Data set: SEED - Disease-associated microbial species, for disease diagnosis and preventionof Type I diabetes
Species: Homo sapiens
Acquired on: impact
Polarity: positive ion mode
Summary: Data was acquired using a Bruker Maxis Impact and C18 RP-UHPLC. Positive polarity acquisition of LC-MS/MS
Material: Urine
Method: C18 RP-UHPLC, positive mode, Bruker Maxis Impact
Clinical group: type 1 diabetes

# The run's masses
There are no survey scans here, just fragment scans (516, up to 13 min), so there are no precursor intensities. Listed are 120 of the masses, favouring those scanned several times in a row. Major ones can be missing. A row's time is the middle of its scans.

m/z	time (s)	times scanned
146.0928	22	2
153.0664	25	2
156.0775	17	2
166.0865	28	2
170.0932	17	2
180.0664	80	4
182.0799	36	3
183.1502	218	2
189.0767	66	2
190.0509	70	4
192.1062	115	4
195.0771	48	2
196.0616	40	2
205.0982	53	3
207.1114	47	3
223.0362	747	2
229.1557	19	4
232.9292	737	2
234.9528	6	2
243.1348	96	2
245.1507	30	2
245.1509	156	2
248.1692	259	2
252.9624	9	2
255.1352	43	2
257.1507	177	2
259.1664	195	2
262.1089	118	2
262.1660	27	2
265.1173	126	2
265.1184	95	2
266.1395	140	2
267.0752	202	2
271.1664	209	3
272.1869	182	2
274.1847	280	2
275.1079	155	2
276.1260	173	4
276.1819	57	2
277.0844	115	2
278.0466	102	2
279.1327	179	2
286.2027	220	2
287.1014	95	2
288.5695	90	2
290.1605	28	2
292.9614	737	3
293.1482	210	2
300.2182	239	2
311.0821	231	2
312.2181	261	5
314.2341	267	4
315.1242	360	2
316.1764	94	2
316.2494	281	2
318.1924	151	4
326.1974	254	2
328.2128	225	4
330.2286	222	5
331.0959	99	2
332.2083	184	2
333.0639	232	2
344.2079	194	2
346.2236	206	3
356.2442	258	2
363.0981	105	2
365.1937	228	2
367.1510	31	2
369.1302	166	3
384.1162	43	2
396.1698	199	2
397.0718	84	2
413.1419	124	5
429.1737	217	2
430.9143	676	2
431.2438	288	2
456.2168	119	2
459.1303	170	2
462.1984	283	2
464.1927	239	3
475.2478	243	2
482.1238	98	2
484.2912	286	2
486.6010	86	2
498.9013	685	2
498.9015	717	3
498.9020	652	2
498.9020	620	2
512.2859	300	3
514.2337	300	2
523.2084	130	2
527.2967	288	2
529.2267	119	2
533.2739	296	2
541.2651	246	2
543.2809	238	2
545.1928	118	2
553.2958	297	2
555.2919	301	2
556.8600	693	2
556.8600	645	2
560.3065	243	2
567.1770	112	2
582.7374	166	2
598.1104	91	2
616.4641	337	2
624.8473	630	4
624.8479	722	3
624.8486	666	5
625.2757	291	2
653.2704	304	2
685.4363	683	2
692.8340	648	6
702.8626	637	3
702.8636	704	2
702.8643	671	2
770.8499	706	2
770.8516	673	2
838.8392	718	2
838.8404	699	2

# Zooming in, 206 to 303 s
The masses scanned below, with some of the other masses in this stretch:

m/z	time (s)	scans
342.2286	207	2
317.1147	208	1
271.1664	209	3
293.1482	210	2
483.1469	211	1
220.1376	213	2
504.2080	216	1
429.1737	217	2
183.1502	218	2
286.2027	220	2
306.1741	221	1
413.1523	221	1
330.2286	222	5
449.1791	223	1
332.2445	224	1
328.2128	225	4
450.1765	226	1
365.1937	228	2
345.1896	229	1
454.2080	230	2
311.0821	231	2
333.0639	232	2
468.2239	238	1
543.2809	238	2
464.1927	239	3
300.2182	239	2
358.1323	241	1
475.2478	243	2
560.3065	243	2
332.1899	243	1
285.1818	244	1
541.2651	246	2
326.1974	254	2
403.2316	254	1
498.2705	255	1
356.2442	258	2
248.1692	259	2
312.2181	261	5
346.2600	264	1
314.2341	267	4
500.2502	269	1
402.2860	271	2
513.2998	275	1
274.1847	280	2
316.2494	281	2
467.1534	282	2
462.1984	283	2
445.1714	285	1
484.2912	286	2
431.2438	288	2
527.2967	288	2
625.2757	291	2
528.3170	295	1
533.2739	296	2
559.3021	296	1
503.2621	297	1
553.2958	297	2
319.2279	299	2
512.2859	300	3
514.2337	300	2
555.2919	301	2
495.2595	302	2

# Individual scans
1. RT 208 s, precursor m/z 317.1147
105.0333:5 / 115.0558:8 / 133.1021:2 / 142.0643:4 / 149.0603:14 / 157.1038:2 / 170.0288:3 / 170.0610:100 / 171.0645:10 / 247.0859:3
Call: Best ion formula, uncertain: C16H17N2O5+. (p = 0.52).
Assigned peaks: m/z 105.0333 C7H5O+; m/z 149.0603 C9H9O2+ (C7H8N2O3 lost); m/z 170.0610 C11H8NO+ (C5H9NO4 lost)

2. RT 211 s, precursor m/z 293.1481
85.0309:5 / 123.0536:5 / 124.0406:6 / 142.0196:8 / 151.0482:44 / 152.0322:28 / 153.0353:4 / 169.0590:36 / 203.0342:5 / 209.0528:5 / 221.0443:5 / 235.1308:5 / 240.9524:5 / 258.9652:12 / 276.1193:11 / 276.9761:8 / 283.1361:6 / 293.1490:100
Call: Likely formula C13H22N2O4 ([M+Na]+, ion C13H22N2NaO4+). This scan alone may not settle the call. (p = 0.71).
Assigned peaks: m/z 123.0536 C4H8N2NaO+ (C9H14O3 lost); m/z 151.0482 C5H8N2NaO2+ (C8H14O2 lost); m/z 152.0322 C5H7NNaO3+ (C8H15NO lost); m/z 169.0590 C5H10N2NaO3+ (C8H12O lost); m/z 209.0528 C7H10N2NaO4+ (C6H12 lost); m/z 235.1308 C12H20NaO3+ (CH2N2O lost); m/z 293.1490 C13H22N2NaO4+ precursor

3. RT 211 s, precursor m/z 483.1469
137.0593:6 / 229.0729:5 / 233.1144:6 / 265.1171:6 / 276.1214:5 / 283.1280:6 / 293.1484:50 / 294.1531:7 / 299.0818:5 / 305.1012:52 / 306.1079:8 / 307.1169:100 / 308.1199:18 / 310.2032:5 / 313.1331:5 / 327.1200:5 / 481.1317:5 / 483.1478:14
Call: Best ion formula, uncertain: C20H28NaO12+. (p = 0.70).
Assigned peaks: m/z 137.0593 C8H9O2+; m/z 233.1144 C12H18NaO3+; m/z 307.1169 C14H20NaO6+ (C6H8O6 lost); m/z 327.1200 C17H20NaO5+ (C3H8O7 lost); m/z 483.1478 C20H28NaO12+ precursor

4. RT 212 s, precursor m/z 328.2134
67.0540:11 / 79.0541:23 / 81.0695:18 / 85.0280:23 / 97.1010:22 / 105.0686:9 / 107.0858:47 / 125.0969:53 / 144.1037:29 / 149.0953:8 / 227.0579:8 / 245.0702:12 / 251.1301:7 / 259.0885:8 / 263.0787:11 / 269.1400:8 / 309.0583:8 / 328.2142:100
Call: Ion formula C17H30NO5+; adduct and structure open. (p = 0.99).
Assigned peaks: m/z 67.0540 C5H7+; m/z 79.0541 C6H7+; m/z 81.0695 C6H9+; m/z 85.0280 C4H5O2+; m/z 97.1010 C7H13+; m/z 107.0858 C8H11+; m/z 125.0969 C8H13O+; m/z 149.0953 C10H13O+ (C7H17NO4 lost); m/z 269.1400 C14H21O5+ (C3H9N lost); m/z 328.2142 C17H30NO5+ precursor

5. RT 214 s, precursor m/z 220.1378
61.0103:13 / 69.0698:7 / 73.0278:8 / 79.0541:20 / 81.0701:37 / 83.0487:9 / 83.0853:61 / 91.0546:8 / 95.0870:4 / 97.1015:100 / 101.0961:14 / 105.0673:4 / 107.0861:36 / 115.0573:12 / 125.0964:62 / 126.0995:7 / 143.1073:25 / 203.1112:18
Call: Best ion formula, uncertain: C10H22NO2S+. This spectrum alone may not be enough to confirm it. (p = 0.80).
Assigned peaks: m/z 61.0103 C2H5S+ (C8H17NO2 lost); m/z 69.0698 C5H9+ (C5H13NO2S lost); m/z 73.0278 C3H5O2+ (C7H17NS lost); m/z 79.0541 C6H7+; m/z 81.0701 C6H9+; m/z 83.0487 C5H7O+; m/z 83.0853 C6H11+ (C4H11NO2S lost); m/z 91.0546 C7H7+; m/z 97.1015 C7H13+ (C3H9NO2S lost); m/z 101.0961 C6H13O+ (C4H9NOS lost); m/z 107.0861 C8H11+; m/z 115.0573 C6H11S+ (C4H11NO2 lost); m/z 125.0964 C8H13O+; m/z 143.1073 C8H15O2+ (C2H7NS lost); m/z 203.1112 C10H19O2S+ (NH3 lost)

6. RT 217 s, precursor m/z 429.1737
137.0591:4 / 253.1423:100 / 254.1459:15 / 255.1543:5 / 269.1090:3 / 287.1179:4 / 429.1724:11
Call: Likely formula C18H30O10 ([M+Na]+, ion C18H30NaO10+). This scan alone may not settle the call. (p = 0.85).
Assigned peaks: m/z 137.0591 C8H9O2+; m/z 253.1423 C12H22NaO4+ (C6H8O6 lost); m/z 429.1724 C18H30NaO10+ precursor

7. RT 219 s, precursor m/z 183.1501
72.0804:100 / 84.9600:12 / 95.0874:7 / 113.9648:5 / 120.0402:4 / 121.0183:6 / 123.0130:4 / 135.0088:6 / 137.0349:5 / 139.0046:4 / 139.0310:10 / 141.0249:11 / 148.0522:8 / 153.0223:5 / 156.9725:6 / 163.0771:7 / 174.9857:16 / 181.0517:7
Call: Best ion formula, uncertain: C10H19N2O+. This scan alone may not settle the call. (p = 0.86).
Assigned peaks: m/z 72.0804 C4H10N+ (C6H9NO lost)

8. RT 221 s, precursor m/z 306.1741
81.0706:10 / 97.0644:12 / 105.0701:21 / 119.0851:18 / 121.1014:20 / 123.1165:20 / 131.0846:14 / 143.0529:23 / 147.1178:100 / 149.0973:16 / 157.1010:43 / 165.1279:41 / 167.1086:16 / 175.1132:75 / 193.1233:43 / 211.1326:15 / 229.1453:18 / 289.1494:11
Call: Likely formula C14H24O4S ([M+NH4]+, ion C14H28NO4S+). (p = 0.74).
Assigned peaks: m/z 81.0706 C6H9+; m/z 97.0644 C6H9O+; m/z 105.0701 C8H9+; m/z 119.0851 C9H11+; m/z 121.1014 C9H13+; m/z 123.1165 C9H15+ (C5H13NO4S lost); m/z 143.0529 C7H11OS+ (C7H17NO3 lost); m/z 147.1178 C11H15+; m/z 149.0973 C10H13O+; m/z 157.1010 C12H13+; m/z 165.1279 C11H17O+; m/z 193.1233 C12H17O2+; m/z 211.1326 C12H19O3+

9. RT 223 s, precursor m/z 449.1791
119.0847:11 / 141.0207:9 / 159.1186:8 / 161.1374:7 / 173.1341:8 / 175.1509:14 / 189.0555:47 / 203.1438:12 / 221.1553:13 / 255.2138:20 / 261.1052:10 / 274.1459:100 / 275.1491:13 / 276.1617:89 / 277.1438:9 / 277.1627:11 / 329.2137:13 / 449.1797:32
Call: Best ion formula, uncertain: C21H30NaO9+. Another ion of the same compound would help confirm this. Some main peaks are unassigned, so the spectrum may be mixed.

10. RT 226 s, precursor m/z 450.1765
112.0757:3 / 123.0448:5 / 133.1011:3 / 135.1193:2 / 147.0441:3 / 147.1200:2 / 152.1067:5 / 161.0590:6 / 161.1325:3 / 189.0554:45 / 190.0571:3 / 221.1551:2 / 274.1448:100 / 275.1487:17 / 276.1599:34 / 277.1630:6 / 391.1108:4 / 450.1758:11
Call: Likely formula C22H27NO9 ([M+H]+, ion C22H28NO9+). (p = 0.94). Class: Organooxygen compounds.
Assigned peaks: m/z 123.0448 C7H7O2+; m/z 152.1067 C9H14NO+; m/z 161.0590 C10H9O2+; m/z 189.0554 C11H9O3+; m/z 274.1448 C16H20NO3+ (C6H8O6 lost); m/z 276.1599 C16H22NO3+ (C6H6O6 lost); m/z 450.1758 C22H28NO9+ precursor
Ranked candidates for C22H27NO9 [M+H]+: O=C(O)C1OC(Oc2cc(C=CC=CC(=O)N3CCCCC3)ccc2O)C(O)C(O)C1O, p=0.17; O=C(O)C1OC(Oc2ccc(C=CC=CC(=O)N3CCCCC3)cc2O)C(O)C(O)C1O (in silico), p=0.06; something else, p=0.77

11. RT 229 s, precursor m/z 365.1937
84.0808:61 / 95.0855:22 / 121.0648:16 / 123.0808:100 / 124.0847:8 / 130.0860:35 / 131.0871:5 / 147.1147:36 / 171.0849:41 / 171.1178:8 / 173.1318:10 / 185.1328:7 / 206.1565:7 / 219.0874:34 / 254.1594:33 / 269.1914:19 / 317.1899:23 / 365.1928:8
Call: Likely formula C16H32N2O3S2 ([M+H]+, ion C16H33N2O3S2+). (p = 0.75).
Assigned peaks: m/z 84.0808 C5H10N+; m/z 95.0855 C7H11+; m/z 121.0648 C8H9O+; m/z 123.0808 C8H11O+; m/z 130.0860 C6H12NO2+; m/z 171.0849 C9H15OS+ (C7H18N2O2S lost); m/z 171.1178 C13H15+; m/z 173.1318 C13H17+; m/z 185.1328 C14H17+; m/z 206.1565 C10H24NOS+ (C6H9NO2S lost); m/z 219.0874 C10H19OS2+ (C6H14N2O2 lost); m/z 317.1899 C15H29N2O3S+ (CH4S lost); m/z 365.1928 C16H33N2O3S2+ precursor
Ranked candidates for C16H32N2O3S2 [M+H]+: CSCCC(CCCCC(=O)NCCCCC(N)C(=O)O)SC (in silico), p=0.18; something else, p=0.82

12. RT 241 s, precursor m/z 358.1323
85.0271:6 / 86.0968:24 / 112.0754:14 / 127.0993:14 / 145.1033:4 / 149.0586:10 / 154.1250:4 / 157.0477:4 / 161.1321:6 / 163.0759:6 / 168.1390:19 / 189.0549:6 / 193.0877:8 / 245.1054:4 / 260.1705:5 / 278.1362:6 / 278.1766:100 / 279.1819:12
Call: Likely formula C16H23NO6S ([M+H]+, ion C16H24NO6S+). (p = 0.96).
Assigned peaks: m/z 86.0968 C5H12N+; m/z 112.0754 C6H10NO+; m/z 161.1321 C12H17+ (C4H7NO6S lost); m/z 163.0759 C10H11O2+ (C6H13NO4S lost); m/z 168.1390 C10H18NO+ (C6H6O5S lost); m/z 189.0549 C11H9O3+; m/z 278.1766 C16H24NO3+ (SO3 lost)
Ranked candidates for C16H23NO6S [M+H]+: Desmethyltetrahydropiperine sulfate, O=C(CCCCc1ccc(O)c(OS(=O)(=O)O)c1)N1CCCCC1, p=0.42; O=C(CCCCc1ccc(OS(=O)(=O)O)c(O)c1)N1CCCCC1 (in silico), p=0.07; something else, p=0.51

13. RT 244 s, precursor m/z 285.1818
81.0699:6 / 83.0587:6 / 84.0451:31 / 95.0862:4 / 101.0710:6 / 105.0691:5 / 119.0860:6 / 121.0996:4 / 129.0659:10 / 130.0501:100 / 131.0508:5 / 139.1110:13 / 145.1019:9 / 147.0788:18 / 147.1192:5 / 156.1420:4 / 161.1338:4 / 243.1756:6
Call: Ion formula C14H25N2O4+; adduct and structure open. (p = 1.00). Class: Carboxylic acids and derivatives.
Assigned peaks: m/z 81.0699 C6H9+; m/z 84.0451 C4H6NO+; m/z 101.0710 C4H9N2O+ (C10H16O3 lost); m/z 105.0691 C8H9+ (C6H16N2O4 lost); m/z 119.0860 C9H11+ (C5H14N2O4 lost); m/z 129.0659 C5H9N2O2+ (C9H16O2 lost); m/z 130.0501 C5H8NO3+ (C9H17NO lost); m/z 139.1110 C9H15O+ (C5H10N2O3 lost); m/z 145.1019 C11H13+

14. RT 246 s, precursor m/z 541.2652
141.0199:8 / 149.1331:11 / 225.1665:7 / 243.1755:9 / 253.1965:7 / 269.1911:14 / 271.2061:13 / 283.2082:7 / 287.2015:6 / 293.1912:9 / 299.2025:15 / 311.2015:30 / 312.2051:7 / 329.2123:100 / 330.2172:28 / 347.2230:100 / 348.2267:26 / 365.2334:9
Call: [M+H]+ of C27H40O11; a weak lead is CC12CCC(OC3OC(C(=O)O)C(O)C(O)C3O)CC1CCC1C2C(=O)CC2(C)C1CCC2(O)C(=O)CO or something close to it. (p = 0.52). Class: Steroids and steroid derivatives.
Assigned peaks: m/z 149.1331 C11H17+; m/z 243.1755 C17H23O+; m/z 253.1965 C19H25+; m/z 269.1911 C19H25O+; m/z 271.2061 C19H27O+; m/z 287.2015 C19H27O2+; m/z 293.1912 C21H25O+; m/z 299.2025 C20H27O2+; m/z 311.2015 C21H27O2+; m/z 329.2123 C21H29O3+; m/z 347.2230 C21H31O4+ (C6H10O7 lost); m/z 365.2334 C21H33O5+ (C6H8O6 lost)
Ranked candidates for C27H40O11 [M+H]+: CC12CCC(OC3OC(C(=O)O)C(O)C(O)C3O)CC1CCC1C2C(=O)CC2(C)C1CCC2(O)C(=O)CO, p=0.33; CC12CCC(O)CC1CCC1C2C(=O)CC2(C)C1CCC2(O)C(=O)COC1OC(C(=O)O)C(O)C(O)C1O, p=0.23; something else, p=0.44

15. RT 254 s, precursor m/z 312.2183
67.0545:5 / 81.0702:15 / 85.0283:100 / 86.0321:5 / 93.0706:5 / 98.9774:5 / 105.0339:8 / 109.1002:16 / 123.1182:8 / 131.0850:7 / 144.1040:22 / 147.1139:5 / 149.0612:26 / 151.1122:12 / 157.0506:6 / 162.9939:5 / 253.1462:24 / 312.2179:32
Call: Best ion formula, uncertain: C17H30NO4+. This scan alone may not settle the call. (p = 0.88).
Assigned peaks: m/z 67.0545 C5H7+; m/z 81.0702 C6H9+; m/z 85.0283 C4H5O2+; m/z 93.0706 C7H9+; m/z 105.0339 C7H5O+; m/z 131.0850 C10H11+; m/z 151.1122 C10H15O+ (C7H15NO3 lost); m/z 157.0506 C7H9O4+ (C10H21N lost); m/z 312.2179 C17H30NO4+ precursor

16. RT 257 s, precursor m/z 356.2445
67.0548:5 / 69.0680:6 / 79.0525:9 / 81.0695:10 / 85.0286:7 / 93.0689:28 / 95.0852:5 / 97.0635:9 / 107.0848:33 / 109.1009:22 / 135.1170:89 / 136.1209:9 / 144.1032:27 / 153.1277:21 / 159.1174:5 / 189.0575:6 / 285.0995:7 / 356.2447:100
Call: Best ion formula, uncertain: C19H34NO5+. This scan alone may not settle the call. (p = 0.78).
Assigned peaks: m/z 67.0548 C5H7+; m/z 81.0695 C6H9+; m/z 85.0286 C4H5O2+; m/z 95.0852 C7H11+; m/z 107.0848 C8H11+; m/z 109.1009 C8H13+; m/z 135.1170 C10H15+; m/z 153.1277 C10H17O+; m/z 159.1174 C12H15+; m/z 356.2447 C19H34NO5+ precursor

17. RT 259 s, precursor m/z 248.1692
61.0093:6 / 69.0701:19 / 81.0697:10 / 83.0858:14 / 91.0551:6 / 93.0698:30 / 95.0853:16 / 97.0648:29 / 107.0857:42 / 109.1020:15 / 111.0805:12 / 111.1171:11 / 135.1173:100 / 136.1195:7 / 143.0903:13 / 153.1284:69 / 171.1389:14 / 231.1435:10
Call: Ion formula C12H26NO2S+; adduct and structure open. This scan alone may not settle the call. (p = 0.93).
Assigned peaks: m/z 69.0701 C5H9+ (C7H17NO2S lost); m/z 81.0697 C6H9+; m/z 83.0858 C6H11+ (C6H15NO2S lost); m/z 91.0551 C7H7+; m/z 93.0698 C7H9+; m/z 95.0853 C7H11+; m/z 97.0648 C6H9O+; m/z 107.0857 C8H11+; m/z 109.1020 C8H13+; m/z 111.0805 C7H11O+; m/z 111.1171 C8H15+ (C4H11NO2S lost); m/z 135.1173 C10H15+; m/z 153.1284 C10H17O+; m/z 171.1389 C10H19O2+ (C2H7NS lost)

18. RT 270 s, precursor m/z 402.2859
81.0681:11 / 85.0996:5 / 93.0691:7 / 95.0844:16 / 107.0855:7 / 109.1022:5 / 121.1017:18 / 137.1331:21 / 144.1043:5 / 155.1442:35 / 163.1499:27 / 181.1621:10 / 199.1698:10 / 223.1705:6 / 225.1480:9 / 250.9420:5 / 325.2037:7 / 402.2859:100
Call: Low-mass fragments fit 137.1331 C10H17+, 121.1017 C9H13+, 109.1022 C8H13+, 107.0855 C8H11+.

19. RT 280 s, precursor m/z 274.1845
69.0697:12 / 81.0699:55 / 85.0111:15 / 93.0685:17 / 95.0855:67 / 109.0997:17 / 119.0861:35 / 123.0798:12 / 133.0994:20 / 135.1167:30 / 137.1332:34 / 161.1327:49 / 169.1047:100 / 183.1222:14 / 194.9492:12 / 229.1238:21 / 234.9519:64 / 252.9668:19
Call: Best ion formula, uncertain: C14H28NO2S+. This scan alone may not settle the call. (p = 0.75).
Assigned peaks: m/z 69.0697 C5H9+; m/z 81.0699 C6H9+ (C8H19NO2S lost); m/z 85.0111 C4H5S+ (C10H23NO2 lost); m/z 95.0855 C7H11+ (C7H17NO2S lost); m/z 119.0861 C9H11+; m/z 123.0798 C8H11O+; m/z 135.1167 C10H15+; m/z 137.1332 C10H17+ (C4H11NO2S lost); m/z 161.1327 C12H17+; m/z 169.1047 C10H17S+ (C4H11NO2 lost)

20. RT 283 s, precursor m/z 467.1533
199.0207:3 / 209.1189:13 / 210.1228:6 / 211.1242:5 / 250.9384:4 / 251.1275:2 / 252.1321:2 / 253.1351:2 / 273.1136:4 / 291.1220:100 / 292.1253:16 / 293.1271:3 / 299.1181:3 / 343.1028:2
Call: Likely formula C20H28O11 ([M+Na]+, ion C20H28NaO11+). (p = 0.89)

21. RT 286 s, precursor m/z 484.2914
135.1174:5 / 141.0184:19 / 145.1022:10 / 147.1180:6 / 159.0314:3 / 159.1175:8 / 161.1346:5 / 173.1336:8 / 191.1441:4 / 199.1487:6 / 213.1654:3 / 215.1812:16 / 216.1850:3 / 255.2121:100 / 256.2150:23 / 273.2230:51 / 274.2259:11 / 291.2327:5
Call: [M+NH4]+ of C25H38O8; probably Androsterone glucuronide, CC12CCC3C(CCC4CC(OC5OC(C(=O)O)C(O)C(O)C5O)CCC43C)C1CCC2=O or a near isomer. (p = 0.75). Class: Steroids and steroid derivatives.
Assigned peaks: m/z 135.1174 C10H15+; m/z 141.0184 C6H5O4+; m/z 145.1022 C11H13+; m/z 147.1180 C11H15+; m/z 159.1175 C12H15+; m/z 173.1336 C13H17+; m/z 199.1487 C15H19+; m/z 255.2121 C19H27+; m/z 273.2230 C19H29O+; m/z 291.2327 C19H31O2+ (C6H11NO6 lost)

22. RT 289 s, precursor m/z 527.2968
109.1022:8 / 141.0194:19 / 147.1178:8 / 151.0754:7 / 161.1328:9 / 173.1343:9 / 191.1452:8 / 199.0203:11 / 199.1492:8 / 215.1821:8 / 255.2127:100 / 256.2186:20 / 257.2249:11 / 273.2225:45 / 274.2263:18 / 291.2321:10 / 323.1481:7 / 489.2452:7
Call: Low-mass fragments fit 161.1328 C12H17+, 147.1178 C11H15+, 109.1022 C8H13+.

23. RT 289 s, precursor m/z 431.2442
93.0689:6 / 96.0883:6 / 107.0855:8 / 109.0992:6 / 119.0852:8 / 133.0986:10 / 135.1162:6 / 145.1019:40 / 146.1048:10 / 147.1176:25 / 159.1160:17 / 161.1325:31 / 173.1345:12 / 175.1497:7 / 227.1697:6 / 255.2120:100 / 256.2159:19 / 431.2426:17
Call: Comes out with scan 21, and together they fit one molecule, C25H38O8, as [M+NH4]+ there and [M+H-2H2O]+ here. [M+H-2H2O]+ of C25H38O8; probably Androsterone glucuronide, CC12CCC3C(CCC4CC(OC5OC(C(=O)O)C(O)C(O)C5O)CCC43C)C1CCC2=O or a near isomer. (p = 0.80). Class: Steroids and steroid derivatives.
Assigned peaks: m/z 107.0855 C8H11+; m/z 119.0852 C9H11+; m/z 135.1162 C10H15+; m/z 145.1019 C11H13+; m/z 147.1176 C11H15+; m/z 161.1325 C12H17+; m/z 255.2120 C19H27+ (C6H8O6 lost); m/z 431.2426 C25H35O6+ precursor

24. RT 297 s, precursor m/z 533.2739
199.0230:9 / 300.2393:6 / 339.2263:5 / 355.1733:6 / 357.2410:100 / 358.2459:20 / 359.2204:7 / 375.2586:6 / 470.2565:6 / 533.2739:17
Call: Likely formula C27H42O9 ([M+Na]+, ion C27H42NaO9+). (p = 0.87). Class: Steroids and steroid derivatives.
Assigned peaks: m/z 199.0230 C8H7O6+; m/z 355.1733 C16H28NaO7+ (C11H14O2 lost); m/z 357.2410 C21H34NaO3+ (C6H8O6 lost); m/z 533.2739 C27H42NaO9+ precursor
Ranked candidates for C27H42O9 [M+Na]+: 17alpha-hydroxypregnanolone glucuronide, CC(=O)C1(O)CCC2C3CCC4CC(OC5OC(C(=O)O)C(O)C(O)C5O)CCC4(C)C3CCC21C, p=0.08; CC12CCC(O)CC1CCC1C2CCC2(C)C(C(=O)COC3OC(C(=O)O)C(O)C(O)C3O)CCC12, p=0.06; something else, p=0.86

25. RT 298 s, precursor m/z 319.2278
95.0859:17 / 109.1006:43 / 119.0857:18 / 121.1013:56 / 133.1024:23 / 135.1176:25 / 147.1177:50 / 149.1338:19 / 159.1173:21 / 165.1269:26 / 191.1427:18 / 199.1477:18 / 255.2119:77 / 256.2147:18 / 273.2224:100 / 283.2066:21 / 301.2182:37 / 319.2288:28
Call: Ion formula C20H31O3+; adduct and structure open. (p = 1.00). Class: Prenol lipids.
Assigned peaks: m/z 95.0859 C7H11+; m/z 109.1006 C8H13+; m/z 119.0857 C9H11+; m/z 121.1013 C9H13+ (C11H18O3 lost); m/z 133.1024 C10H13+ (C10H18O3 lost); m/z 135.1176 C10H15+ (C10H16O3 lost); m/z 147.1177 C11H15+ (C9H16O3 lost); m/z 159.1173 C12H15+ (C8H16O3 lost); m/z 165.1269 C11H17O+ (C9H14O2 lost); m/z 191.1427 C13H19O+ (C7H12O2 lost); m/z 199.1477 C15H19+ (C5H12O3 lost); m/z 255.2119 C19H27+ (CH2O2 + H2O lost); m/z 273.2224 C19H29O+ (CH2O2 lost); m/z 283.2066 C20H27O+ (2 H2O lost); m/z 301.2182 C20H29O2+ (H2O lost); m/z 319.2288 C20H31O3+ precursor

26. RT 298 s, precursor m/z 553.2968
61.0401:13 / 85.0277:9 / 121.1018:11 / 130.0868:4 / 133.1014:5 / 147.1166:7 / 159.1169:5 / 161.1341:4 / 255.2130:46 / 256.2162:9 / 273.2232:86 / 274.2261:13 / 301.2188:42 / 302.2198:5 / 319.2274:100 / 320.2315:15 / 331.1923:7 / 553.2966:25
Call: Low-mass fragments fit 159.1169 C12H15+, 147.1166 C11H15+, 121.1018 C9H13+, 85.0277 C4H5O2+.

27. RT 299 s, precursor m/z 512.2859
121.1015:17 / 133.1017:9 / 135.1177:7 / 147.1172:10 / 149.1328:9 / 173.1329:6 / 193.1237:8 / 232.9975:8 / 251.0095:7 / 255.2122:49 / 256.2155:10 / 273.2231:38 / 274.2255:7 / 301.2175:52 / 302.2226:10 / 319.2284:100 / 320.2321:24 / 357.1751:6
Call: Likely formula C26H38O9 ([M+NH4]+, ion C26H42NO9+). (p = 0.88).
Assigned peaks: m/z 121.1015 C9H13+; m/z 133.1017 C10H13+; m/z 135.1177 C10H15+; m/z 147.1172 C11H15+; m/z 149.1328 C11H17+; m/z 173.1329 C13H17+; m/z 193.1237 C12H17O2+; m/z 255.2122 C19H27+; m/z 273.2231 C19H29O+; m/z 301.2175 C20H29O2+; m/z 319.2284 C20H31O3+ (C6H11NO6 lost)

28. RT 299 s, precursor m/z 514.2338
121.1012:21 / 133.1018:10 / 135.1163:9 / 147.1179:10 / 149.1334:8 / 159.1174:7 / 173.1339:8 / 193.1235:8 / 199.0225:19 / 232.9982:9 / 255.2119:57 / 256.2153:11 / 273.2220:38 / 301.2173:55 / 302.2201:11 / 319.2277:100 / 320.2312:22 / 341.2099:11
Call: Low-mass fragments fit 159.1174 C12H15+, 149.1334 C11H17+, 147.1179 C11H15+, 135.1163 C10H15+, 133.1018 C10H13+, 121.1012 C9H13+.

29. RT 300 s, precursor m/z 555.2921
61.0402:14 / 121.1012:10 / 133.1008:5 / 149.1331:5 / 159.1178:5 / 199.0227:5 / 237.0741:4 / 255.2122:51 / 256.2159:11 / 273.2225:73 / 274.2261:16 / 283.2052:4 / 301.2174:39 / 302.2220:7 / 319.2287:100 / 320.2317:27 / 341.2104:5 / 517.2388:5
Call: Low-mass fragments fit 133.1008 C10H13+, 121.1012 C9H13+.

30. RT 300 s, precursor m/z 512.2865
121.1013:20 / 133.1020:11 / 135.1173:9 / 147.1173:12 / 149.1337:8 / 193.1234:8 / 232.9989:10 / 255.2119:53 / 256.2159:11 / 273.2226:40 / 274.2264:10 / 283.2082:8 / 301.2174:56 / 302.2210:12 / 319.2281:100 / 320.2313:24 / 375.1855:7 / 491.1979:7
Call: Likely formula C26H38O9 ([M+NH4]+, ion C26H42NO9+). (p = 0.88).
Assigned peaks: m/z 121.1013 C9H13+; m/z 133.1020 C10H13+; m/z 135.1173 C10H15+; m/z 147.1173 C11H15+; m/z 149.1337 C11H17+; m/z 193.1234 C12H17O2+; m/z 255.2119 C19H27+; m/z 273.2226 C19H29O+; m/z 301.2174 C20H29O2+; m/z 319.2281 C20H31O3+ (C6H11NO6 lost)

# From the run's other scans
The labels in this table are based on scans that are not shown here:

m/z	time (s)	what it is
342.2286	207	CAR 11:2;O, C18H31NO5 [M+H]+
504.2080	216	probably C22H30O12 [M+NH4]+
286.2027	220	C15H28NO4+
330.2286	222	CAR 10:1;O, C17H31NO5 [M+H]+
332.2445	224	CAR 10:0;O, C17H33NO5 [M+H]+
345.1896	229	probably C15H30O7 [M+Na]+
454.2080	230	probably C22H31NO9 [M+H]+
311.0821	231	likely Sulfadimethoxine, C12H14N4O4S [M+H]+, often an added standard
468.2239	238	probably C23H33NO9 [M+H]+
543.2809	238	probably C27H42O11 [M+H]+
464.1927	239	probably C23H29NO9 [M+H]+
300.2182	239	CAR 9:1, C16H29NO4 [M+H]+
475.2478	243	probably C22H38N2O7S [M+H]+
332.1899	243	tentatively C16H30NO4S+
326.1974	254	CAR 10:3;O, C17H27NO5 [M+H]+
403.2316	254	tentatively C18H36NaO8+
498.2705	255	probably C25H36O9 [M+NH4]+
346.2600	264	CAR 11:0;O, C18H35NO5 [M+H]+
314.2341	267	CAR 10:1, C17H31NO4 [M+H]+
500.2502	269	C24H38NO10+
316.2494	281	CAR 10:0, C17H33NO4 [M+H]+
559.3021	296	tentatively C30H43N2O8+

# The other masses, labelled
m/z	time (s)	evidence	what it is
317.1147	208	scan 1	tentatively C16H17N2O5+
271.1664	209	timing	probably [M+H]+ of the molecule that gives 293.1482 (C13H22N2O4)
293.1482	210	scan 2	probably C13H22N2O4 [M+Na]+
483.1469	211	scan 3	tentatively C20H28NaO12+
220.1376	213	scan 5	tentatively C10H22NO2S+
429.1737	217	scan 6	probably C18H30O10 [M+Na]+
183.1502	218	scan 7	tentatively C10H19N2O+
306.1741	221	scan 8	probably C14H24O4S [M+NH4]+
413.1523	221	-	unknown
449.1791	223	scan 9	tentatively C21H30NaO9+ (the spectrum may be mixed)
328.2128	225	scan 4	C17H30NO5+
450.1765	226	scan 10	probably C22H27NO9 [M+H]+
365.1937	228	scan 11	probably C16H32N2O3S2 [M+H]+
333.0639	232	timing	probably [M+Na]+ of the molecule that gives 311.0821 (likely Sulfadimethoxine), often an added standard
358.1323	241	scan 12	probably C16H23NO6S [M+H]+
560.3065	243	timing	probably [M+NH4]+ of the molecule that gives 543.2809 (C27H42O11)
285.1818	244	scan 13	C14H25N2O4+
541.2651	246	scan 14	tentatively CC12CCC(OC3OC(C(=O)O)C(O)C(O)C3O)CC1CCC1C2C(=O)CC2(C)C1CCC2(O)C(=O)CO or an isomer, C27H40O11 [M+H]+
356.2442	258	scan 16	tentatively C19H34NO5+
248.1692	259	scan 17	probably C12H26NO2S+
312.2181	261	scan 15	tentatively C17H30NO4+
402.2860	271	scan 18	unknown
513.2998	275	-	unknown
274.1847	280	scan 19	tentatively C14H28NO2S+
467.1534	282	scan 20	probably C20H28O11 [M+Na]+
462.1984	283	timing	probably [M+NH4]+ of the molecule that gives 467.1534 (C20H28O11)
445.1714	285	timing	probably [M+H]+ of the molecule that gives 467.1534 (C20H28O11)
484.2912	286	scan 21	likely Androsterone glucuronide or an isomer, C25H38O8 [M+NH4]+
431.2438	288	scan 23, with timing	probably [M+H-2H2O]+ of the molecule that gives 484.2912 (likely Androsterone glucuronide or an isomer)
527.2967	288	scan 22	unknown
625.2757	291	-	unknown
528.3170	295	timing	probably [M+NH4]+ of the molecule that gives 533.2739 (C27H42O9)
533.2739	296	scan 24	probably C27H42O9 [M+Na]+
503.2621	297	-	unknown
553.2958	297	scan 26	unknown
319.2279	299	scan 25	C20H31O3+
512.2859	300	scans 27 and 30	probably C26H38O9 [M+NH4]+
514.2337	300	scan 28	unknown
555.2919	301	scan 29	unknown
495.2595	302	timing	probably [M+H]+ of the molecule that gives 512.2859 (C26H38O9)

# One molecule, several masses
- At 210 s, 2 masses probably come from one molecule, C13H22N2O4: 293.1482 [M+Na]+ and 271.1664 [M+H]+.
- At 231 s, 2 masses probably come from one molecule, likely Sulfadimethoxine (C12H14N4O4S), often an added standard: 311.0821 [M+H]+ and 333.0639 [M+Na]+.
- At 238 s, 2 masses probably come from one molecule, C27H42O11: 543.2809 [M+H]+ and 560.3065 [M+NH4]+.
- At 282 s, 3 masses probably come from one molecule, C20H28O11: 467.1534 [M+Na]+, 445.1714 [M+H]+ and 462.1984 [M+NH4]+.
- At 286 s, 2 masses probably come from one molecule, likely Androsterone glucuronide or an isomer (C25H38O8): 484.2912 [M+NH4]+ and 431.2438 [M+H-2H2O]+.
- At 296 s, 2 masses probably come from one molecule, C27H42O9: 533.2739 [M+Na]+ and 528.3170 [M+NH4]+.
- At 300 s, 2 masses probably come from one molecule, C26H38O9: 512.2859 [M+NH4]+ and 495.2595 [M+H]+.